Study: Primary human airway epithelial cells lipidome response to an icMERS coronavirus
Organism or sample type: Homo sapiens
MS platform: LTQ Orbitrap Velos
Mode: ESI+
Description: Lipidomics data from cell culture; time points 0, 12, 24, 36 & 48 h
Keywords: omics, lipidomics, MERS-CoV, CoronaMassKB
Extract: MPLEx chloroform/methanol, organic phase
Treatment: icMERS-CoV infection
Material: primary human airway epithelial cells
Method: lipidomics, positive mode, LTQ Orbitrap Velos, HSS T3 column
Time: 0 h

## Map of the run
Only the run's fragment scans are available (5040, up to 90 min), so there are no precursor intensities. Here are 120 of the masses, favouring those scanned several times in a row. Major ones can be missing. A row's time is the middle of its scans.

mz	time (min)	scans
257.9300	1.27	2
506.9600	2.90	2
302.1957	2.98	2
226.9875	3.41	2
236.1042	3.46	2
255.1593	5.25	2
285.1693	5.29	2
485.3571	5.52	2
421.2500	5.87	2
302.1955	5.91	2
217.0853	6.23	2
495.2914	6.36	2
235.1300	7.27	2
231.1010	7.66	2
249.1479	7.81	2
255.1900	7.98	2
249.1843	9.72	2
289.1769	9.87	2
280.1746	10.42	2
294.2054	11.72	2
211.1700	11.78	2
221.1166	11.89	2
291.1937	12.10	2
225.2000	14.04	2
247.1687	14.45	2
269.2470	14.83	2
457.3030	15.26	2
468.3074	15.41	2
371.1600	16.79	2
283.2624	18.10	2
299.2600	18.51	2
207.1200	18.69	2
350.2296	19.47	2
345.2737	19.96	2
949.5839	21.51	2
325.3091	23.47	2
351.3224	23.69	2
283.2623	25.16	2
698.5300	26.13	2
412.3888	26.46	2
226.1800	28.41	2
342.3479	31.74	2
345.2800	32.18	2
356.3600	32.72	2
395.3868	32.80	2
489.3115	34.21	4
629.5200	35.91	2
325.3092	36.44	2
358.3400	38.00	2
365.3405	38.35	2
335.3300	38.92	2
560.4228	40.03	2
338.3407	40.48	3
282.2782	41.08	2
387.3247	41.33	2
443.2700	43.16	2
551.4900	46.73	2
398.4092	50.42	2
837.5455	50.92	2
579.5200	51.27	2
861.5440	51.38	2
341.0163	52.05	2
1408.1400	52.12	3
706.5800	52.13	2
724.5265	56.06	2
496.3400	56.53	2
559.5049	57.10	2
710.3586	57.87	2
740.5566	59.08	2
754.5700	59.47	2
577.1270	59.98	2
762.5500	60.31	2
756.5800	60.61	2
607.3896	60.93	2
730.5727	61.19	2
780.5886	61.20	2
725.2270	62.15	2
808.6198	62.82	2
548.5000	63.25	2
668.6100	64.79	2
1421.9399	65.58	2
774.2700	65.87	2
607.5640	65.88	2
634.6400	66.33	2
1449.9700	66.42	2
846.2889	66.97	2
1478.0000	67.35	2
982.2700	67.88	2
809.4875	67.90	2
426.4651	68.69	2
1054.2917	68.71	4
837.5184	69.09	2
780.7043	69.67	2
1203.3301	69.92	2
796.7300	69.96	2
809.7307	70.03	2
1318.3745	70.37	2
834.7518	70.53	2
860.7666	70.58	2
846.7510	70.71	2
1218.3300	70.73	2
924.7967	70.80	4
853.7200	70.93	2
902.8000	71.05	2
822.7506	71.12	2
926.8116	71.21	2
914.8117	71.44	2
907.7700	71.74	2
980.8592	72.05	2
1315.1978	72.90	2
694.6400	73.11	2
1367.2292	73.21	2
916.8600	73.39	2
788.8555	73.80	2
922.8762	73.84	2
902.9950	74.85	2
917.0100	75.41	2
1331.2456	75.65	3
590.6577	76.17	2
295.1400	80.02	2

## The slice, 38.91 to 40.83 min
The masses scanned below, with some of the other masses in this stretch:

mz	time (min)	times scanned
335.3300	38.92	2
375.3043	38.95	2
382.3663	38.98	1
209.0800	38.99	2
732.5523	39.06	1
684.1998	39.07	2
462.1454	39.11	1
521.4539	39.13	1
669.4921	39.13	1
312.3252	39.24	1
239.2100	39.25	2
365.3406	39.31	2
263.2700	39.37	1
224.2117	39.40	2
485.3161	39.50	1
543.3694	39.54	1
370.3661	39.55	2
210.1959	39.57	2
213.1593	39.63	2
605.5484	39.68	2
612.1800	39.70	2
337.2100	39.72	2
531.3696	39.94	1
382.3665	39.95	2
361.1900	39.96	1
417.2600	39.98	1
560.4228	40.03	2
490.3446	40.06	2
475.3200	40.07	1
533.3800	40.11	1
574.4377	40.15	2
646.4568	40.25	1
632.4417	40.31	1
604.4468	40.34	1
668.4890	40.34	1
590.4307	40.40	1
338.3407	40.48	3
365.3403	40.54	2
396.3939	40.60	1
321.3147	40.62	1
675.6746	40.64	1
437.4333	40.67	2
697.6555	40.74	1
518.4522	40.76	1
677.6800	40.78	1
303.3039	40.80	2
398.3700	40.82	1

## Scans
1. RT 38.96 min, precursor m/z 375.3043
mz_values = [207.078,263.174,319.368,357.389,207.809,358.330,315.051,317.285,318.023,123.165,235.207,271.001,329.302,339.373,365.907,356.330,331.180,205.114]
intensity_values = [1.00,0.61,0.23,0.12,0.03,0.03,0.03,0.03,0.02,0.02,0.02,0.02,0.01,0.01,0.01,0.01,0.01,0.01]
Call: Best ion formula, uncertain: C28H39+. A better scan would help confirm this. Some main peaks are unassigned, so the spectrum may be mixed.

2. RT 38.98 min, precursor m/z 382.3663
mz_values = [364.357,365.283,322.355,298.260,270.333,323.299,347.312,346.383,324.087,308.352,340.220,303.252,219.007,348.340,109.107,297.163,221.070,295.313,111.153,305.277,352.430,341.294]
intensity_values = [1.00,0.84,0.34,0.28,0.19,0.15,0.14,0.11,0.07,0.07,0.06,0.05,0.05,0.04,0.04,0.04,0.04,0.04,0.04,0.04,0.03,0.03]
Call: Best ion formula, uncertain: C24H48NO2+. Some main peaks are unassigned, so the spectrum may be mixed.

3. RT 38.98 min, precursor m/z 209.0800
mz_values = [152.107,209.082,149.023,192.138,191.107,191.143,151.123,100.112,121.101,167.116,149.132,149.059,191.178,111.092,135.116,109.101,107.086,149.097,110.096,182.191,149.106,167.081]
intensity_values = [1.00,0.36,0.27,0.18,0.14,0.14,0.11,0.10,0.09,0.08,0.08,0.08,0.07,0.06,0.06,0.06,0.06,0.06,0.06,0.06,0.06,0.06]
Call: Best ion formula, uncertain: C11H13O4+.

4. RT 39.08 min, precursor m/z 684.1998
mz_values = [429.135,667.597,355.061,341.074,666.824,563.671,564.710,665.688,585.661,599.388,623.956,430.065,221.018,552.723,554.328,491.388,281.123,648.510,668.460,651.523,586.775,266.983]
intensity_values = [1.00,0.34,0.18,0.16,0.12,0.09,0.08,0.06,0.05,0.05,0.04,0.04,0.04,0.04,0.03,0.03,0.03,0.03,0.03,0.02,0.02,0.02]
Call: Reads as siloxane background ion. A better scan would help confirm this.

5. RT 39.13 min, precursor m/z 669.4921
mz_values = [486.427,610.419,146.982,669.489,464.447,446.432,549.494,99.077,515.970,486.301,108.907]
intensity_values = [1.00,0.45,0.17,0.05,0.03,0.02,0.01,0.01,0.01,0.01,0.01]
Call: Best ion formula, uncertain: C35H71N2NaO6P+. Likely class: Sphingolipids.
Peak assignments: m/z 669.489 C35H71N2NaO6P+ (precursor) | m/z 610.419 C32H62NNaO6P+ | m/z 486.427 C30H57NNaO2+ | m/z 146.982 C2H5NaO4P+

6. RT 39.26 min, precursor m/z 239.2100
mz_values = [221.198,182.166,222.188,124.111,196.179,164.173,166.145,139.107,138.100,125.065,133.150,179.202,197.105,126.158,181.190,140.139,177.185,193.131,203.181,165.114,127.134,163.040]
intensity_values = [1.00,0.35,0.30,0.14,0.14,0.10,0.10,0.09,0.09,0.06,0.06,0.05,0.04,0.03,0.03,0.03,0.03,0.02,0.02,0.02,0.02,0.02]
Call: Ion formula C14H27N2O+; adduct and structure open. A better scan would help confirm this.

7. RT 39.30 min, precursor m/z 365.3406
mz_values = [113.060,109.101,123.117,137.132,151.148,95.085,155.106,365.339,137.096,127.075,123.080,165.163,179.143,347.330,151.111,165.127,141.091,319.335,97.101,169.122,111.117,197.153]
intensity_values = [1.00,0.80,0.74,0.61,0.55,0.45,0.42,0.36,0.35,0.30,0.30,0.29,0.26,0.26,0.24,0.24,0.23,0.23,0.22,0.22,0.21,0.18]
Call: Ion formula C24H45O2+; adduct and structure open.
Peak assignments: m/z 365.339 C24H45O2+ (precursor) | m/z 347.330 C24H43O+ | m/z 319.335 C23H43+ | m/z 197.153 C12H21O2+ | m/z 179.143 C12H19O+ | m/z 169.122 C10H17O2+ | m/z 165.163 C12H21+ | m/z 165.127 C11H17O+ | m/z 155.106 C9H15O2+ | m/z 151.148 C11H19+ | m/z 151.111 C10H15O+ | m/z 141.091 C8H13O2+ | m/z 137.132 C10H17+ | m/z 137.096 C9H13O+ | m/z 127.075 C7H11O2+ | m/z 123.117 C9H15+ | m/z 123.080 C8H11O+ | m/z 113.060 C6H9O2+ | m/z 111.117 C8H15+ | m/z 109.101 C8H13+ | m/z 97.101 C7H13+ | m/z 95.085 C7H11+

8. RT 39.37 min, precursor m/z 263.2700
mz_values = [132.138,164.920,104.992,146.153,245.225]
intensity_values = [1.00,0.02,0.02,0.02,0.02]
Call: Best ion formula, uncertain: C14H35N2O2+.
Peak assignments: m/z 132.138 C7H18NO+

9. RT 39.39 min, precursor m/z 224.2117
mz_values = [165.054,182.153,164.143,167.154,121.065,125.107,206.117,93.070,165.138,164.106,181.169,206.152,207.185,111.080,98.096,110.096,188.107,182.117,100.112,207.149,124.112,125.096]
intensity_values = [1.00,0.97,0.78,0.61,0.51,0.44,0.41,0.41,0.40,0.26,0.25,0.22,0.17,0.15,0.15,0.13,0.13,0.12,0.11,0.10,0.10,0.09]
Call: Best ion formula, uncertain: C13H26N3+. This spectrum alone may not be enough to confirm it.

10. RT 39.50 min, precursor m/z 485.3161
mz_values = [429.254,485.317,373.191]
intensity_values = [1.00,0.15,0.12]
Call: Best ion formula, uncertain: C30H46O3P+. Likely class: Benzene and substituted derivatives.
Peak assignments: m/z 485.317 C30H46O3P+ (precursor) | m/z 429.254 C26H38O3P+ | m/z 373.191 C22H30O3P+

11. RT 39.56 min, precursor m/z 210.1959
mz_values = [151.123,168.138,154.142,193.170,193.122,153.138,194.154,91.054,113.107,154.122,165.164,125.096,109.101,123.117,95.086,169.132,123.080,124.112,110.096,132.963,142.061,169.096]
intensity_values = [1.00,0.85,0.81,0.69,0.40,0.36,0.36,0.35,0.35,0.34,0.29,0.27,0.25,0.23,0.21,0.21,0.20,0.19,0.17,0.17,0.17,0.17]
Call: Ion formula C12H24N3+; adduct and structure open. A better scan would help confirm this.

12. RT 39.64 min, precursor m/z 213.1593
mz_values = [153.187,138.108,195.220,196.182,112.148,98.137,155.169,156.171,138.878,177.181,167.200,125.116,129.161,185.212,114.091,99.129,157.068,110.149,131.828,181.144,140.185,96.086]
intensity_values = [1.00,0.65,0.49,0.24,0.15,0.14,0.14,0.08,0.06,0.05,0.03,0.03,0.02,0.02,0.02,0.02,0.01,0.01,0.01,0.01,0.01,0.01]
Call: Ion formula C11H21N2O2+; adduct and structure open. A better scan would help confirm this. Some main peaks are unassigned, so the spectrum may be mixed.

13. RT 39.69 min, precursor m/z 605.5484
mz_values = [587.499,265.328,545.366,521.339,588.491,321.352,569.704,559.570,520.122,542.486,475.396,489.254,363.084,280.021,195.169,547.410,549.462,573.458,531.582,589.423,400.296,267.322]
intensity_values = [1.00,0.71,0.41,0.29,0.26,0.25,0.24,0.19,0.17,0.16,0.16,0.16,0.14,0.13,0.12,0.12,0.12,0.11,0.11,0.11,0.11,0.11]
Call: Best ion formula, uncertain: C39H73O4+. Some main peaks are unassigned, so the spectrum may be mixed.

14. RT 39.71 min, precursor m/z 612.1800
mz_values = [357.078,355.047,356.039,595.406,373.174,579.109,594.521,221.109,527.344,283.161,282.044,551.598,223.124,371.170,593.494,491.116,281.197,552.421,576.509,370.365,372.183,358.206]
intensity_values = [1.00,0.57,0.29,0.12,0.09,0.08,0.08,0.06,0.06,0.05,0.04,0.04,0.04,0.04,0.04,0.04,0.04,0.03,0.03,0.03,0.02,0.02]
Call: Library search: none. Candidate ion formulas, none certain: C29H30N3O12+, score 0.09.

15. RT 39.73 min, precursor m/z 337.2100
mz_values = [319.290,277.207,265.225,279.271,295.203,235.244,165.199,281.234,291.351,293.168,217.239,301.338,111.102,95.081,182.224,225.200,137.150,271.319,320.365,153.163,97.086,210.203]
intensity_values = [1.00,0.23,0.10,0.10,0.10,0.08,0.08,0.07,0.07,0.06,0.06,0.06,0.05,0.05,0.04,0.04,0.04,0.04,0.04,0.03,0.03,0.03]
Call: Ion formula C18H29N2O4+; adduct and structure open. A better scan would help confirm this. Some main peaks are unassigned, so the spectrum may be mixed.

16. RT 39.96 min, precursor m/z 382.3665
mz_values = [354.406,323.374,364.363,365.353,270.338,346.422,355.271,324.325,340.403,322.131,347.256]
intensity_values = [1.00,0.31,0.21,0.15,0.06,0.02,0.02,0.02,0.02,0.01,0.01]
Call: Ion formula C24H48NO2+; adduct and structure open. A better scan would help confirm this. Some main peaks are unassigned, so the spectrum may be mixed.

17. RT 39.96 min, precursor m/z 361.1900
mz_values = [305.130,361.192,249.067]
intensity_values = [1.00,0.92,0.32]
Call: Best ion formula, uncertain: C21H30O3P+. Likely class: Benzene and substituted derivatives.
Candidates for C21H29O3P [M+H]+, with the chance of each: CC(C)(C)c1ccc(OP(C)(=O)Oc2ccc(C(C)(C)C)cc2)cc1: 0.10 | CC(C)(C)c1ccccc1OP(C)(=O)Oc1ccccc1C(C)(C)C (in silico): 0.03 | not listed: 0.87
Peak assignments: m/z 361.192 C21H30O3P+ (precursor) | m/z 305.130 C17H22O3P+ | m/z 249.067 C13H14O3P+

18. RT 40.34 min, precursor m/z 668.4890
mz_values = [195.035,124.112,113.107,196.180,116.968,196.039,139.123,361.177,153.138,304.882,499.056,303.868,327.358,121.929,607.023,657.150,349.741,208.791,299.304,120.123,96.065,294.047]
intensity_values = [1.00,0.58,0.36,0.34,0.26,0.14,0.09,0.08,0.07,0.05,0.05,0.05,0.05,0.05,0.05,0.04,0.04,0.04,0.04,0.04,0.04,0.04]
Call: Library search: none. Formula: undetermined. Small ions: 153.138 C9H17N2+, 139.123 C8H15N2+, 124.112 C8H14N+, 113.107 C6H13N2+.

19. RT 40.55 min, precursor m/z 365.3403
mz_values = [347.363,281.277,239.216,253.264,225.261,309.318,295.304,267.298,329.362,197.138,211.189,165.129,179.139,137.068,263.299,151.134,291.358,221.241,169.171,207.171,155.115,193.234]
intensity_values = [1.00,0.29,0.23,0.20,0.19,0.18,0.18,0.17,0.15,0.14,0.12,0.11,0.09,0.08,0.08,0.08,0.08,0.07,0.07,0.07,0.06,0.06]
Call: Ion formula C24H45O2+; adduct and structure open. A better scan would help confirm this. Some main peaks are unassigned, so the spectrum may be mixed.

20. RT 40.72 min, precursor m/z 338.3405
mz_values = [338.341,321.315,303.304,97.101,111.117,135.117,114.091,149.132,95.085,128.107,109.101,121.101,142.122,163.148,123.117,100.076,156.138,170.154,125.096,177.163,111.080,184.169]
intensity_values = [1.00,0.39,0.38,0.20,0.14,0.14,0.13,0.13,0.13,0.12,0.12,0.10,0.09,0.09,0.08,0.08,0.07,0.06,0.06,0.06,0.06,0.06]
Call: Ion C22H44NO+, likely [M+H]+ of C22H43NO; structure open. Likely class: Fatty Acyls.
Peak assignments: m/z 338.341 C22H44NO+ (precursor) | m/z 321.315 C22H41O+ | m/z 303.304 C22H39+ | m/z 184.169 C11H22NO+ | m/z 177.163 C13H21+ | m/z 170.154 C10H20NO+ | m/z 163.148 C12H19+ | m/z 156.138 C9H18NO+ | m/z 149.132 C11H17+ | m/z 142.122 C8H16NO+ | m/z 135.117 C10H15+ | m/z 128.107 C7H14NO+ | m/z 125.096 C8H13O+ | m/z 123.117 C9H15+ | m/z 121.101 C9H13+ | m/z 114.091 C6H12NO+ | m/z 111.117 C8H15+ | m/z 111.080 C7H11O+ | m/z 109.101 C8H13+ | m/z 100.076 C5H10NO+ | m/z 97.101 C7H13+ | m/z 95.085 C7H11+

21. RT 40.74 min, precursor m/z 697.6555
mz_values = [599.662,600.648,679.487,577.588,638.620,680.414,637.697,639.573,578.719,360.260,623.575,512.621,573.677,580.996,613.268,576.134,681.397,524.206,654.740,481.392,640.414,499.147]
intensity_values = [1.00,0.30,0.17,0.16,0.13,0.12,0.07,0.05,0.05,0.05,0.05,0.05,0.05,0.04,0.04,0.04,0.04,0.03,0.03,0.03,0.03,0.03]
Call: Ion formula C44H86N2NaO2+; adduct and structure open. Another ion of the same compound would help confirm this.

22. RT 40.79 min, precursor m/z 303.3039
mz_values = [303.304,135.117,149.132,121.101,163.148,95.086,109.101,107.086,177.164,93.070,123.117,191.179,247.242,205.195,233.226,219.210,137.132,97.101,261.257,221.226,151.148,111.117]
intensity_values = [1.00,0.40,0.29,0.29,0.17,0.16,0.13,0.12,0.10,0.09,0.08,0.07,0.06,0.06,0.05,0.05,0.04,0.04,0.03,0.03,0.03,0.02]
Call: Ion formula C22H39+; adduct and structure open.
Candidates for C22H38 [M+H]+, with the chance of each: CCC=CCC=CCC=CCC=CCCCCCCCCC (in silico): 0.11 | not listed: 0.89
Peak assignments: m/z 303.304 C22H39+ (precursor) | m/z 261.257 C19H33+ | m/z 247.242 C18H31+ | m/z 233.226 C17H29+ | m/z 221.226 C16H29+ | m/z 219.210 C16H27+ | m/z 205.195 C15H25+ | m/z 191.179 C14H23+ | m/z 177.164 C13H21+ | m/z 163.148 C12H19+ | m/z 151.148 C11H19+ | m/z 149.132 C11H17+ | m/z 137.132 C10H17+ | m/z 135.117 C10H15+ | m/z 123.117 C9H15+ | m/z 121.101 C9H13+ | m/z 111.117 C8H15+ | m/z 109.101 C8H13+ | m/z 107.086 C8H11+ | m/z 97.101 C7H13+ | m/z 95.086 C7H11+ | m/z 93.070 C7H9+

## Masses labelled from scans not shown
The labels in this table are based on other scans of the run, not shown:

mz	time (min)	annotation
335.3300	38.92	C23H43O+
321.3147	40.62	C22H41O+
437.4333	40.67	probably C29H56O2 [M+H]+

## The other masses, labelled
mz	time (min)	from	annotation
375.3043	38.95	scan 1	tentatively C28H39+ (the spectrum may be mixed)
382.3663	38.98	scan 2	tentatively C24H48NO2+ (the spectrum may be mixed)
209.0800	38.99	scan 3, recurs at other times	tentatively C11H13O4+ (perhaps background, or a peak's tail)
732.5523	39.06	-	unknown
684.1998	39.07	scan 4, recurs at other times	probably a siloxane background ion (perhaps background, or a peak's tail)
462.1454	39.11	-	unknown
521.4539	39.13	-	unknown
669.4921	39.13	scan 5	tentatively C35H71N2NaO6P+
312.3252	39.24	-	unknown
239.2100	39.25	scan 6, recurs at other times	probably C14H27N2O+ (perhaps background, or a peak's tail)
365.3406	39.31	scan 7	C24H45O2+
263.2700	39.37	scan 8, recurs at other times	tentatively C14H35N2O2+ (perhaps background, or a peak's tail)
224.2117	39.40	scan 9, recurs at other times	tentatively C13H26N3+ (perhaps background, or a peak's tail)
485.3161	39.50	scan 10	tentatively C30H46O3P+
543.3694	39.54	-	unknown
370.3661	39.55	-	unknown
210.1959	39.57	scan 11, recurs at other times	probably C12H24N3+ (perhaps background, or a peak's tail)
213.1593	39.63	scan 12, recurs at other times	probably C11H21N2O2+ (the spectrum may be mixed) (perhaps background, or a peak's tail)
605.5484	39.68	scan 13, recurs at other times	tentatively C39H73O4+ (the spectrum may be mixed) (perhaps background, or a peak's tail)
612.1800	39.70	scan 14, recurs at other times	unknown (perhaps background, or a peak's tail)
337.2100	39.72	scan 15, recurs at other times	probably C18H29N2O4+ (the spectrum may be mixed) (perhaps background, or a peak's tail)
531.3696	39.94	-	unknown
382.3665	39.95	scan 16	probably C24H48NO2+ (the spectrum may be mixed)
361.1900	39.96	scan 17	tentatively C21H30O3P+
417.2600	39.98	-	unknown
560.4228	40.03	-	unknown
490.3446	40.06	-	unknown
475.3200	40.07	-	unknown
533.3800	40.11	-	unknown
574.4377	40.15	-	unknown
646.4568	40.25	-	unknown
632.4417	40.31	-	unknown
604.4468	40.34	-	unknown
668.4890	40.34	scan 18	unknown
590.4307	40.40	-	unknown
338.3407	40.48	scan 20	probably C22H43NO [M+H]+
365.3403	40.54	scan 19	probably C24H45O2+ (the spectrum may be mixed)
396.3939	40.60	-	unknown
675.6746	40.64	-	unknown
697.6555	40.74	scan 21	probably C44H86N2NaO2+
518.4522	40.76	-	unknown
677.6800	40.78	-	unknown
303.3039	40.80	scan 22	C22H39+
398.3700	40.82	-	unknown